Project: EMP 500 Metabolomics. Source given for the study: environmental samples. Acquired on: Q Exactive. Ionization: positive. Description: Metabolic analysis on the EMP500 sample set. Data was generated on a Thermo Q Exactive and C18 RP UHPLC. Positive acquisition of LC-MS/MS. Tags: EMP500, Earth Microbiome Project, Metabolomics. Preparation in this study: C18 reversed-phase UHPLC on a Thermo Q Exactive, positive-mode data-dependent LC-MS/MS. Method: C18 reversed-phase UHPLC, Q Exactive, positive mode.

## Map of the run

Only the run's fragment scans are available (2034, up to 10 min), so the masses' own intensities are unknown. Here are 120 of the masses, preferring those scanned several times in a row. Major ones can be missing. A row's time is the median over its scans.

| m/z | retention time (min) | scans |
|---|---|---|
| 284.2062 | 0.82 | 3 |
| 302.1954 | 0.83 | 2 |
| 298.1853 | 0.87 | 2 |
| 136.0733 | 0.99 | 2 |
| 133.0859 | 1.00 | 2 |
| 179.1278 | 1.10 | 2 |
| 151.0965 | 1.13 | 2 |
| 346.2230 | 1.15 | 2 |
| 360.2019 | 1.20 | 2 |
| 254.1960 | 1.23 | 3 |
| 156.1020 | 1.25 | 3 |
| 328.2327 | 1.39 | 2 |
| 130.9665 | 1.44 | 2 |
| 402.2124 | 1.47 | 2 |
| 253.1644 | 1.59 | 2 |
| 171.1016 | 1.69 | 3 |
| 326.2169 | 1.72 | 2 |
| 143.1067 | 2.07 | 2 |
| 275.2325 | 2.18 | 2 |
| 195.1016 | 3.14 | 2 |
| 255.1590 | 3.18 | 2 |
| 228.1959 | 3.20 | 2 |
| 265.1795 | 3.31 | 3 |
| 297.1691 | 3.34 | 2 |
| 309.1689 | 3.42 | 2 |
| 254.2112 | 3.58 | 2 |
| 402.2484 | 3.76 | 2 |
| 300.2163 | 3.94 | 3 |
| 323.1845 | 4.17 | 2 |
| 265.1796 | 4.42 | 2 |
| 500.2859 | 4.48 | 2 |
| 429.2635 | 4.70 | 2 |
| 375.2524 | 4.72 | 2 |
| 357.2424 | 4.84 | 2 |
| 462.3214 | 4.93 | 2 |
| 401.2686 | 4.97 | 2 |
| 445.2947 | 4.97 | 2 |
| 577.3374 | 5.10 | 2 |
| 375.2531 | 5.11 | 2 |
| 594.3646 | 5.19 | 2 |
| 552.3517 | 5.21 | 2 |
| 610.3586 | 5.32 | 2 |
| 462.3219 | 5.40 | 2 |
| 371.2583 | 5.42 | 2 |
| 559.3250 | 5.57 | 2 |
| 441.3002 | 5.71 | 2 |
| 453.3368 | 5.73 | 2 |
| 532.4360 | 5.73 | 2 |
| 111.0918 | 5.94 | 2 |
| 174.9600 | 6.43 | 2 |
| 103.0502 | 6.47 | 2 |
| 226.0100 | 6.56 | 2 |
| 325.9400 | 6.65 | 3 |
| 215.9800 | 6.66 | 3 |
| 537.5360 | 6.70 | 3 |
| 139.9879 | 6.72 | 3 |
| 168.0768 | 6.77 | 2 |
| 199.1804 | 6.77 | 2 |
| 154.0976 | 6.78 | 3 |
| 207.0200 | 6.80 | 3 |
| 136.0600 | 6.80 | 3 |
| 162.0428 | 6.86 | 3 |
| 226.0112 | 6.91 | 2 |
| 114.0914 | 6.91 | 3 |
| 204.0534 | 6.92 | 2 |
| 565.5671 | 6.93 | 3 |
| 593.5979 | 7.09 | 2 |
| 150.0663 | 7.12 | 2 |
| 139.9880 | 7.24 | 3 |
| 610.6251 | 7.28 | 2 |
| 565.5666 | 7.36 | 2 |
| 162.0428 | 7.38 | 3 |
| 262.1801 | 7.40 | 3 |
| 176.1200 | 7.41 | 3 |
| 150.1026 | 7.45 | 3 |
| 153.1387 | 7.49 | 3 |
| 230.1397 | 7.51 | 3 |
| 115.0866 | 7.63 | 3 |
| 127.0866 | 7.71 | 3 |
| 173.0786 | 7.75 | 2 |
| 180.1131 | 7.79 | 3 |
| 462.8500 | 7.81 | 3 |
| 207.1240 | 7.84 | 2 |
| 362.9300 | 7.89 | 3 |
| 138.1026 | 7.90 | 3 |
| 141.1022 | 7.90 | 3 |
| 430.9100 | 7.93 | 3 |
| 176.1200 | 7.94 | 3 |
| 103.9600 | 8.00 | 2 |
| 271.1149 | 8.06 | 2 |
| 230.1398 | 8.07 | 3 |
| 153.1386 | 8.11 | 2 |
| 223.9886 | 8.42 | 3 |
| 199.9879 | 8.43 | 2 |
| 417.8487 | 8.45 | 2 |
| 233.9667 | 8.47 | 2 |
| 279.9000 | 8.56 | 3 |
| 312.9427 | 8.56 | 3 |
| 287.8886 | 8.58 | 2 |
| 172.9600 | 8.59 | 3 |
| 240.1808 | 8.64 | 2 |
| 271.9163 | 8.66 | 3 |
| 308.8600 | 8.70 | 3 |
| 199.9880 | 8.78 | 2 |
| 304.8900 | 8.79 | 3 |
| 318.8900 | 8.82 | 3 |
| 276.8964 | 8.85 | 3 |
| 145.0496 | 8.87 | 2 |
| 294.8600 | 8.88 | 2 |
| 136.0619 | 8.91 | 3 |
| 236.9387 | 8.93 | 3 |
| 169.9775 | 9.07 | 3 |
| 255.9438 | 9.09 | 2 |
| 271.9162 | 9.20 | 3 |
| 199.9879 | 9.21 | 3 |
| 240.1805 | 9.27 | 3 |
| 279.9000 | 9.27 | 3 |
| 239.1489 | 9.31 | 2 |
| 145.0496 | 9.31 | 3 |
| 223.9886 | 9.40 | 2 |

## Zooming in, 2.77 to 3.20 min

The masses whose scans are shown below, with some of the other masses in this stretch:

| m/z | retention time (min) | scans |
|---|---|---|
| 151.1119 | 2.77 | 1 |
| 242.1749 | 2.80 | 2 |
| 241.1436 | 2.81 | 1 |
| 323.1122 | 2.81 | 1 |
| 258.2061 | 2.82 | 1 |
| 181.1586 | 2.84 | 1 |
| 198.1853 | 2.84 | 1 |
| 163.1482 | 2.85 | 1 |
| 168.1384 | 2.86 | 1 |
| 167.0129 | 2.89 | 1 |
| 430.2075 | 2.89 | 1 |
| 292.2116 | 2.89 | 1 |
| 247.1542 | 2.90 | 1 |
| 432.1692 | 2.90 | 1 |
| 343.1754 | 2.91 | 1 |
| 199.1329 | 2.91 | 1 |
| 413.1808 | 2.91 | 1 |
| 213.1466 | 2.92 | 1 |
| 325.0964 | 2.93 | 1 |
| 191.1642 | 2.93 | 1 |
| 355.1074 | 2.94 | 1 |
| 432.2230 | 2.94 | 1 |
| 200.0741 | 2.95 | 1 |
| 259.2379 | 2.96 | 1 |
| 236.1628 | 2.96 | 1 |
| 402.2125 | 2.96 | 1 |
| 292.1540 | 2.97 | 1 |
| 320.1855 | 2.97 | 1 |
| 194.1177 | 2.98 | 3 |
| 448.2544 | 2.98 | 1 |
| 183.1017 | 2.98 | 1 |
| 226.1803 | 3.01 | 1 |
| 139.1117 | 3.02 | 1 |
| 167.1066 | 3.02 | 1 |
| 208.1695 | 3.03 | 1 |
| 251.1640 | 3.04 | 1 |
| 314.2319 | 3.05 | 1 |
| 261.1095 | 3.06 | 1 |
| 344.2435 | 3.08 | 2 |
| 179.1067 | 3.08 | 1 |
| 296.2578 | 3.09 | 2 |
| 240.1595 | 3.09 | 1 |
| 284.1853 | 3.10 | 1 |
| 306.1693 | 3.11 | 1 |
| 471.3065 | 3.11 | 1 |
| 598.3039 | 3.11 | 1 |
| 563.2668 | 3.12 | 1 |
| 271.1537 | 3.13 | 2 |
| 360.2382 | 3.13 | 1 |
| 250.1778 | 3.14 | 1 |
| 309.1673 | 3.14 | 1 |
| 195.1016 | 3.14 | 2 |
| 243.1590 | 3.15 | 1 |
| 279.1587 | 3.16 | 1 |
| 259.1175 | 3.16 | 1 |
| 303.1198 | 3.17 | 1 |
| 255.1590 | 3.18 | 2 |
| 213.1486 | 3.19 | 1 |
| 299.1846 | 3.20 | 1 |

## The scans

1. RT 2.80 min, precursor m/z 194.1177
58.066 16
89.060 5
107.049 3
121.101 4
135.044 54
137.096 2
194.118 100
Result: The ion is C11H16NO2+. (p = 1.00).
Peak assignments: 58.066 C3H8N+; 107.049 C7H7O+ (loss of C4H9NO); 121.101 C9H13+ (loss of C2H3NO2); 135.044 C8H7O2+ (loss of C3H9N); 137.096 C9H13O+ (loss of C2H3NO); 194.118 precursor

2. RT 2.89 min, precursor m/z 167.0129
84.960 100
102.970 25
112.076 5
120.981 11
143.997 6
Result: Reads as inorganic or metal-containing ion. (p = 0.80)

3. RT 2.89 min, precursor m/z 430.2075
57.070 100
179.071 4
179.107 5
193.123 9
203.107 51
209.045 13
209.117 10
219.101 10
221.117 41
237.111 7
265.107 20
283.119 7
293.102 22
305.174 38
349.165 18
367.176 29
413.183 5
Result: Tentative composition C20H32NO9+. (p = 0.54).
Peak assignments: 57.070 C4H9+; 179.071 C10H11O3+; 179.107 C11H15O2+; 193.123 C12H17O2+; 203.107 C13H15O2+; 209.045 C10H9O5+; 209.117 C12H17O3+; 219.101 C13H15O3+; 221.117 C13H17O3+; 237.111 C13H17O4+; 265.107 C14H17O5+; 283.119 C14H19O6+; 305.174 C18H25O4+; 349.165 C19H25O6+; 367.176 C19H27O7+ (loss of CH5NO2); 413.183 C20H29O9+ (loss of NH3)

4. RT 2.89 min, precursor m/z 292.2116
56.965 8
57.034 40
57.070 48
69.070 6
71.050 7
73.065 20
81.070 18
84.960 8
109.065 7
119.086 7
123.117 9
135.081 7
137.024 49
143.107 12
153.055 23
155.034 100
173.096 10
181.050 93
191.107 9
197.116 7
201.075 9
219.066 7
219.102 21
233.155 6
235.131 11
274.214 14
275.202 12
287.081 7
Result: Tentative composition C14H30NO5+. This scan alone may not settle the call.

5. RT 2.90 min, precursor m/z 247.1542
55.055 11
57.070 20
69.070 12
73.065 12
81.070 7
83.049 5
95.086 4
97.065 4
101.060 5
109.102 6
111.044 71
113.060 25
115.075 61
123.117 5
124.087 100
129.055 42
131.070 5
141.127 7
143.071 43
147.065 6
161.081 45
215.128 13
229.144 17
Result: C12H23O5+; most likely C12H22O5 as [M+H]+. No structure assigned. (p = 0.95).
Peak assignments: 55.055 C4H7+; 57.070 C4H9+; 69.070 C5H9+; 73.065 C4H9O+; 81.070 C6H9+; 83.049 C5H7O+; 95.086 C7H11+; 97.065 C6H9O+; 101.060 C5H9O2+; 109.102 C8H13+; 111.044 C6H7O2+; 113.060 C6H9O2+; 115.075 C6H11O2+; 123.117 C9H15+; 129.055 C6H9O3+; 131.070 C6H11O3+; 141.127 C9H17O+; 143.071 C7H11O3+; 147.065 C6H11O4+; 161.081 C7H13O4+ (loss of C5H10O); 215.128 C11H19O4+ (loss of CH4O); 229.144 C12H21O4+ (loss of H2O)

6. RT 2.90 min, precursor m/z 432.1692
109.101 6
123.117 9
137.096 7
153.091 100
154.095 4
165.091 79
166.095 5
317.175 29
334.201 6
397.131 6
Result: Fragments with one fitting formula: 123.117 C9H15+, 109.101 C8H13+.

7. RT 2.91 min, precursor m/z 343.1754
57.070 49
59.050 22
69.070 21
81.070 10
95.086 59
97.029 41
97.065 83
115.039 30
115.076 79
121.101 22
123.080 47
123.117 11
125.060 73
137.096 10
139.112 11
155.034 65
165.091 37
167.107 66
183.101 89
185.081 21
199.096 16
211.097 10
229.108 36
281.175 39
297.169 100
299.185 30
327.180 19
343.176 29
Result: Tentative composition C17H27O7+. (p = 0.83).
Peak assignments: 57.070 C4H9+; 59.050 C3H7O+; 69.070 C5H9+; 81.070 C6H9+; 95.086 C7H11+; 97.029 C5H5O2+; 97.065 C6H9O+; 115.039 C5H7O3+; 115.076 C6H11O2+; 121.101 C9H13+; 123.080 C8H11O+; 123.117 C9H15+; 125.060 C7H9O2+; 137.096 C9H13O+; 139.112 C9H15O+; 155.034 C7H7O4+; 165.091 C10H13O2+; 167.107 C10H15O2+; 183.101 C10H15O3+; 185.081 C9H13O4+; 199.096 C10H15O4+; 211.097 C11H15O4+; 229.108 C11H17O5+; 281.175 C16H25O4+ (loss of CH2O3); 297.169 C16H25O5+ (loss of CH2O2); 299.185 C16H27O5+ (loss of CO2); 343.176 precursor

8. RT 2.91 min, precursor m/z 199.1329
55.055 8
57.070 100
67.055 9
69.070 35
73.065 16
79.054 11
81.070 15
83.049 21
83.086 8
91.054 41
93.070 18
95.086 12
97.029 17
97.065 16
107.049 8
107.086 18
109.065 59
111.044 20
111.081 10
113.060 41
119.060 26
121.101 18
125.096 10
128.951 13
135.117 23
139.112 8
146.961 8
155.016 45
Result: C11H19O3+; most likely C11H18O3 as [M+H]+. No structure assigned. (p = 0.91).
Peak assignments: 55.055 C4H7+; 57.070 C4H9+; 67.055 C5H7+; 69.070 C5H9+; 73.065 C4H9O+; 79.054 C6H7+; 81.070 C6H9+; 83.049 C5H7O+; 83.086 C6H11+; 91.054 C7H7+; 93.070 C7H9+; 95.086 C7H11+; 97.029 C5H5O2+; 97.065 C6H9O+; 107.049 C7H7O+; 107.086 C8H11+ (loss of C3H8O3); 109.065 C7H9O+ (loss of C4H10O2); 111.044 C6H7O2+ (loss of C5H12O); 111.081 C7H11O+ (loss of C4H8O2); 113.060 C6H9O2+ (loss of C5H10O); 121.101 C9H13+ (loss of C2H6O3); 125.096 C8H13O+ (loss of C3H6O2); 135.117 C10H15+ (loss of CH2O2 + H2O); 139.112 C9H15O+ (loss of C2H4O2)

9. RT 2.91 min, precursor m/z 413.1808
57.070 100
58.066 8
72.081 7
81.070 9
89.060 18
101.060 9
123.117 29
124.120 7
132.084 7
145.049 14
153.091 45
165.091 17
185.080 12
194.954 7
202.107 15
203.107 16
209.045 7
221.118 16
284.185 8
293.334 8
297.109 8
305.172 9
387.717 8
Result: Tentative composition C20H29O9+. This spectrum alone may not be enough to confirm it. (p = 0.64).
Peak assignments: 57.070 C4H9+; 81.070 C6H9+; 89.060 C4H9O2+; 101.060 C5H9O2+; 123.117 C9H15+; 145.049 C6H9O4+; 153.091 C9H13O2+; 165.091 C10H13O2+; 185.080 C9H13O4+; 203.107 C13H15O2+; 209.045 C10H9O5+; 221.118 C13H17O3+

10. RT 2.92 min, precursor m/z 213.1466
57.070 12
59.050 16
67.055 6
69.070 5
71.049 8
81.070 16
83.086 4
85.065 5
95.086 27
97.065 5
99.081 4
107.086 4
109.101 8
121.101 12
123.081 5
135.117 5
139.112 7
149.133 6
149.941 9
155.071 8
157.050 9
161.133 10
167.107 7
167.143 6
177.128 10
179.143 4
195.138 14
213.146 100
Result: Fragments with one fitting formula: 135.117 C10H15+, 121.101 C9H13+, 95.086 C7H11+, 59.050 C3H7O+, 57.070 C4H9+.

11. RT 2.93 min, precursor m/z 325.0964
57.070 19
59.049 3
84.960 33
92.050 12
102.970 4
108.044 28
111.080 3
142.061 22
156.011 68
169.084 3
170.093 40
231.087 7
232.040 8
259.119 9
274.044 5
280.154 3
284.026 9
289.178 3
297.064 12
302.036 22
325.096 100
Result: C13H17N4O4S+; most likely C13H16N4O4S as [M+H]+. No structure assigned. (p = 0.94).
Peak assignments: 57.070 C4H9+; 59.049 C3H7O+; 92.050 C6H6N+; 108.044 C6H6NO+; 111.080 C7H11O+; 142.061 C5H8N3O2+; 156.011 C6H6NO2S+; 170.093 C7H12N3O2+; 231.087 C11H11N4O2+ (loss of C2H6O2S); 232.040 C7H10N3O4S+ (loss of C6H7N); 259.119 C13H15N4O2+ (loss of H2O2S); 297.064 C11H13N4O4S+ (loss of C2H4); 325.096 precursor
Ranked candidates for C13H16N4O4S [M+H]+: CCOc1nc(NS(=O)(=O)c2ccc(N)cc2)cc(OC)n1 (in silico): 0.09; CCOc1cc(NS(=O)(=O)c2ccc(N)cc2)nc(OC)n1 (in silico): 0.05; CCOc1cc(OC)nc(NS(=O)(=O)c2ccc(N)cc2)n1 (in silico): 0.03; something else: 0.83

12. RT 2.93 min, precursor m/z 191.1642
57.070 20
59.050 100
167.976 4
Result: C10H23O3+; most likely C10H22O3 as [M+H]+. No structure assigned. (p = 0.99).
Peak assignments: 57.070 C4H9+; 59.050 C3H7O+
Ranked candidates for C10H22O3 [M+H]+: 1-(1-butoxypropan-2-yloxy)propan-2-ol, CCCCOCC(C)OCC(C)O: 0.24; 2-(2-butoxypropoxy)propan-1-ol, CCCCOC(C)COC(C)CO: 0.05; 3-(3-butoxypropoxy)propan-1-ol, CCCCOCCCOCCCO (in silico): 0.03; something else: 0.68

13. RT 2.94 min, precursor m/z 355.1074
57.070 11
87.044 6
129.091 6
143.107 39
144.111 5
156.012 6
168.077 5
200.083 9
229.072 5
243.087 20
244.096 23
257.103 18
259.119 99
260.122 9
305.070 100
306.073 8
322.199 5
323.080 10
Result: C14H19N4O5S+; most likely C14H18N4O5S as [M+H]+. No structure assigned. (p = 0.94).
Peak assignments: 57.070 C4H9+; 87.044 C4H7O2+; 129.091 C7H13O2+; 143.107 C8H15O2+; 156.012 C6H6NO2S+; 168.077 C7H10N3O2+; 200.083 C11H10N3O+; 229.072 C11H9N4O2+; 243.087 C12H11N4O2+; 244.096 C12H12N4O2+•; 257.103 C13H13N4O2+; 259.119 C13H15N4O2+ (loss of CH4O3S); 305.070 C13H13N4O3S+; 323.080 C13H15N4O4S+ (loss of CH4O)

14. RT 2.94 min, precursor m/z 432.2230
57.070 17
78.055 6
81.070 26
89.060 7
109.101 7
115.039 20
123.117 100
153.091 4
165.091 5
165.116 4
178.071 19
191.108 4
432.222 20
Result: Ranked ion formulas (unconfirmed): C20H34NO9+ 0.70. Assuming C20H34NO9+: fragments: 191.108 C12H15O2+, 178.071 C6H12NO5+, 165.091 C10H13O2+, 153.091 C9H13O2+, 123.117 C9H15+, 115.039 C5H7O3+, 109.101 C8H13+, 89.060 C4H9O2+, 81.070 C6H9+, 57.070 C4H9+.

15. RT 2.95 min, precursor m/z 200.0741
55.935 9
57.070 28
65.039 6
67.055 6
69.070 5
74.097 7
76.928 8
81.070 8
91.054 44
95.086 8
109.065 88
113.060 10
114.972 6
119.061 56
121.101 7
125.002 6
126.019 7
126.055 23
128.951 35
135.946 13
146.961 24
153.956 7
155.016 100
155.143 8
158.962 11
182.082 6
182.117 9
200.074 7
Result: C9H14NO2S+; most likely C9H13NO2S as [M+H]+. No structure assigned. (p = 0.95). Likely class: Benzene and substituted derivatives.
Peak assignments: 57.070 C4H9+; 65.039 C5H5+; 67.055 C5H7+; 69.070 C5H9+; 81.070 C6H9+; 91.054 C7H7+; 95.086 C7H11+; 109.065 C7H9O+ (loss of C2H5NOS); 113.060 C6H9O2+ (loss of C3H5NS); 121.101 C9H13+ (loss of HNO2S); 126.055 C6H8NO2+ (loss of C3H6S); 155.016 C7H7O2S+ (loss of C2H7N); 200.074 precursor

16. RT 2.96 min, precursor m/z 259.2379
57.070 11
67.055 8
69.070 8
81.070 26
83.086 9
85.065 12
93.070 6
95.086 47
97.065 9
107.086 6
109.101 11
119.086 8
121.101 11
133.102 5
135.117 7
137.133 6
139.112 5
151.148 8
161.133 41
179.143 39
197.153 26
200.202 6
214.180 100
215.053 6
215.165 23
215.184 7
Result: C14H31N2O2+; most likely C14H30N2O2 as [M+H]+. No structure assigned. This scan alone may not settle the call. (p = 0.74).
Peak assignments: 57.070 C4H9+; 67.055 C5H7+; 69.070 C5H9+; 81.070 C6H9+; 83.086 C6H11+; 85.065 C5H9O+; 93.070 C7H9+; 95.086 C7H11+; 97.065 C6H9O+; 107.086 C8H11+; 109.101 C8H13+; 119.086 C9H11+; 121.101 C9H13+; 133.102 C10H13+; 135.117 C10H15+; 137.133 C10H17+; 139.112 C9H15O+; 151.148 C11H19+; 200.202 C12H26NO+ (loss of C2H5NO); 214.180 C12H24NO2+ (loss of C2H7N)

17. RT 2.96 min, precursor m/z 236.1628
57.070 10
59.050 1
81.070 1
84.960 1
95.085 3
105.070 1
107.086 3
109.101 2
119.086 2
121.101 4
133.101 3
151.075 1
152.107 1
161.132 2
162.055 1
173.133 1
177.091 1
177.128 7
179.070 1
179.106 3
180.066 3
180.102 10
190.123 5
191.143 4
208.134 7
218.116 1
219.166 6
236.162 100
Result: Fragments with one fitting formula: 161.132 C12H17+, 121.101 C9H13+, 119.086 C9H11+, 109.101 C8H13+, 105.070 C8H9+, 95.085 C7H11+, 81.070 C6H9+, 59.050 C3H7O+, 57.070 C4H9+.

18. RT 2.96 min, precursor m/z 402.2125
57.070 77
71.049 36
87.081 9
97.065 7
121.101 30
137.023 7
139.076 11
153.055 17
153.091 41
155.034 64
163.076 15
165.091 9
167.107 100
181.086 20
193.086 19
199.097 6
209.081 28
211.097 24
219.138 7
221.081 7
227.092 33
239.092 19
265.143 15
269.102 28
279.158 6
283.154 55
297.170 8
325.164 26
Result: Tentative composition C19H32NO8+. (p = 0.88).
Peak assignments: 57.070 C4H9+; 71.049 C4H7O+; 87.081 C5H11O+; 97.065 C6H9O+; 121.101 C9H13+; 137.023 C7H5O3+; 139.076 C8H11O2+; 153.055 C8H9O3+; 153.091 C9H13O2+; 155.034 C7H7O4+; 163.076 C10H11O2+; 165.091 C10H13O2+; 167.107 C10H15O2+; 181.086 C10H13O3+; 193.086 C11H13O3+; 199.097 C10H15O4+; 209.081 C11H13O4+; 211.097 C11H15O4+; 219.138 C14H19O2+; 221.081 C12H13O4+; 227.092 C11H15O5+; 239.092 C12H15O5+; 265.143 C15H21O4+; 269.102 C13H17O6+; 279.158 C16H23O4+; 283.154 C15H23O5+; 297.170 C16H25O5+; 325.164 C17H25O6+ (loss of C2H7NO2)

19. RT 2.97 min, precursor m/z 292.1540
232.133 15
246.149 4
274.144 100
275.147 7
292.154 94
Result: C16H22NO4+; most likely C16H21NO4 as [M+H]+. No structure assigned. (p = 0.76).
Peak assignments: 232.133 C14H18NO2+ (loss of C2H4O2); 246.149 C15H20NO2+ (loss of CH2O2); 274.144 C16H20NO3+ (loss of H2O); 292.154 precursor

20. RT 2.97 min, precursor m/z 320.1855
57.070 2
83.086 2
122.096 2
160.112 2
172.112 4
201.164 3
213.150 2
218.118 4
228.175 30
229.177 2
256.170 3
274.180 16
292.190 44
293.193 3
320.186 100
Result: C18H26NO4+; most likely C18H25NO4 as [M+H]+. No structure assigned. (p = 0.94).
Peak assignments: 57.070 C4H9+; 83.086 C6H11+; 122.096 C8H12N+; 160.112 C11H14N+; 172.112 C12H14N+; 201.164 C15H21+; 213.150 C12H21O3+; 218.118 C13H16NO2+; 228.175 C16H22N+ (loss of C2H4O4); 256.170 C17H22NO+ (loss of CH2O2 + H2O); 274.180 C17H24NO2+ (loss of CH2O2); 292.190 C17H26NO3+ (loss of CO); 320.186 precursor

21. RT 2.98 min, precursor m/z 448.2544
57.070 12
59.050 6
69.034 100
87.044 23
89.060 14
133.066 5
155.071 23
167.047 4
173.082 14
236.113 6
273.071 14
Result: Ranked ion formulas (unconfirmed): C21H38NO9+ 0.49. Fragments with one fitting formula: 155.071 C8H11O3+, 89.060 C4H9O2+, 87.044 C4H7O2+, 69.034 C4H5O+, 59.050 C3H7O+, 57.070 C4H9+.

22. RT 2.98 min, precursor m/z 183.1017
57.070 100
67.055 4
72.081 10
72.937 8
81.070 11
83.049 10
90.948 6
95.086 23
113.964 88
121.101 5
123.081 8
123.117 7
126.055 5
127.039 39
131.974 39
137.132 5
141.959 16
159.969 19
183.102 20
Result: C10H15O3+; most likely C10H14O3 as [M+H]+. No structure assigned. (p = 0.95).
Peak assignments: 57.070 C4H9+; 67.055 C5H7+; 81.070 C6H9+; 83.049 C5H7O+; 95.086 C7H11+ (loss of C3H4O3); 121.101 C9H13+ (loss of CH2O3); 123.081 C8H11O+ (loss of C2H4O2); 127.039 C6H7O3+ (loss of C4H8); 183.102 precursor

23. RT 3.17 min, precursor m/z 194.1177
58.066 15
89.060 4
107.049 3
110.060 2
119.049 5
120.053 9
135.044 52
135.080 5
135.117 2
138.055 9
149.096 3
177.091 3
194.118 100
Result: C11H16NO2+; most likely C11H15NO2 as [M+H]+. No structure assigned. (p = 0.83).
Peak assignments: 58.066 C3H8N+; 107.049 C7H7O+ (loss of C4H9NO); 110.060 C6H8NO+ (loss of C5H8O); 119.049 C8H7O+ (loss of C3H9NO); 135.044 C8H7O2+ (loss of C3H9N); 135.080 C9H11O+ (loss of C2H5NO); 135.117 C10H15+ (loss of CHNO2); 138.055 C7H8NO2+ (loss of C4H8); 149.096 C10H13O+ (loss of CH3NO); 177.091 C11H13O2+ (loss of NH3); 194.118 precursor

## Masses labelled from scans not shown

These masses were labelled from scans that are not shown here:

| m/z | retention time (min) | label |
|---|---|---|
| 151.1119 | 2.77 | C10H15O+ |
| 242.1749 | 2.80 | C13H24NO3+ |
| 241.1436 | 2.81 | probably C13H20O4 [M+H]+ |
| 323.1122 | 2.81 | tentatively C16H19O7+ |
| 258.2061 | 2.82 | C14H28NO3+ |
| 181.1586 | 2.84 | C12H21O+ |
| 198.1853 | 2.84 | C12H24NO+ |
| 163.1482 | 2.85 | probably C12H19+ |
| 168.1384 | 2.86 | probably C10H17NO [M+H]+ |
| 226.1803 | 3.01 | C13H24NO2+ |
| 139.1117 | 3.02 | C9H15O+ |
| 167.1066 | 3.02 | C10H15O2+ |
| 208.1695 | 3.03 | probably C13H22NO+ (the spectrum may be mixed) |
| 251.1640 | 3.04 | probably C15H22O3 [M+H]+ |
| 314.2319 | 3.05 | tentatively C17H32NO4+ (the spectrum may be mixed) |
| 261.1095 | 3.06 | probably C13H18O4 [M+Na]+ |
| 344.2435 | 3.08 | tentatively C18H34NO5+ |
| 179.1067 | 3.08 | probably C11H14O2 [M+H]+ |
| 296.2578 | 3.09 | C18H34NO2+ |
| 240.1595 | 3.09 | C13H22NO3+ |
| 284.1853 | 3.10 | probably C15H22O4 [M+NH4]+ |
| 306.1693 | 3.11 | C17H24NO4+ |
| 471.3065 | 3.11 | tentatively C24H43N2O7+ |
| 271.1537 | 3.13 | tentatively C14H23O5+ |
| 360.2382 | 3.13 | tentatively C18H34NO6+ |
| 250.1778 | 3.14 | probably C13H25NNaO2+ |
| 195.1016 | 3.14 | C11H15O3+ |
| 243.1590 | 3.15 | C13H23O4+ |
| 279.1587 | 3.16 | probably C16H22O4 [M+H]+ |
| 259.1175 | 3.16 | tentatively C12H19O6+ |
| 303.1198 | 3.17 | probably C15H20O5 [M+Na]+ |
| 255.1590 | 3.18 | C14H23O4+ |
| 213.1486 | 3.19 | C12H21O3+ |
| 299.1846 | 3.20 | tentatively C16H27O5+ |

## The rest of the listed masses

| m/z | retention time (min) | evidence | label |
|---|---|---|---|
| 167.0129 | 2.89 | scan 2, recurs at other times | probably an inorganic or metal-containing ion (perhaps background, or a peak's tail) |
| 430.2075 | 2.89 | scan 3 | tentatively C20H32NO9+ |
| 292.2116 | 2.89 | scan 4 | tentatively C14H30NO5+ |
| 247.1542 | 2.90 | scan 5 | probably C12H22O5 [M+H]+ |
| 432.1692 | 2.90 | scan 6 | unlabelled |
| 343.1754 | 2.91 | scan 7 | tentatively C17H27O7+ |
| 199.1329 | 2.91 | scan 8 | probably C11H18O3 [M+H]+ |
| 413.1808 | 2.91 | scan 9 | tentatively C20H29O9+ |
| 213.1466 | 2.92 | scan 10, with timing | probably [M+Na]+ of the molecule that gives 191.1642 (C10H22O3) |
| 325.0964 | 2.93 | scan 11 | probably C13H16N4O4S [M+H]+ |
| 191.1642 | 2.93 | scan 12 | probably C10H22O3 [M+H]+ |
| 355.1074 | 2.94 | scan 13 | probably C14H18N4O5S [M+H]+ |
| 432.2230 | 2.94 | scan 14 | unlabelled |
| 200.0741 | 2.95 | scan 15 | probably C9H13NO2S [M+H]+ |
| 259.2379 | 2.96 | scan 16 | probably C14H30N2O2 [M+H]+ |
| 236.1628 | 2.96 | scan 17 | unlabelled |
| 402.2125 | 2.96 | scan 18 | tentatively C19H32NO8+ |
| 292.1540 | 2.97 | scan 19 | probably C16H21NO4 [M+H]+ |
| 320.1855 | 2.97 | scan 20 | probably C18H25NO4 [M+H]+ |
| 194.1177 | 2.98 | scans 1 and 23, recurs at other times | probably C11H15NO2 [M+H]+ (perhaps background, or a peak's tail) |
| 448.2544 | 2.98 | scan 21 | unlabelled |
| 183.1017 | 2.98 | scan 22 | probably C10H14O3 [M+H]+ |
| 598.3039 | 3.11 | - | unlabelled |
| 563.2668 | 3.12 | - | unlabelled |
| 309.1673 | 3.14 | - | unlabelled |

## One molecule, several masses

- At 2.93 min, 2 masses probably come from one molecule, C10H22O3: 191.1642 [M+H]+ and 213.1466 [M+Na]+.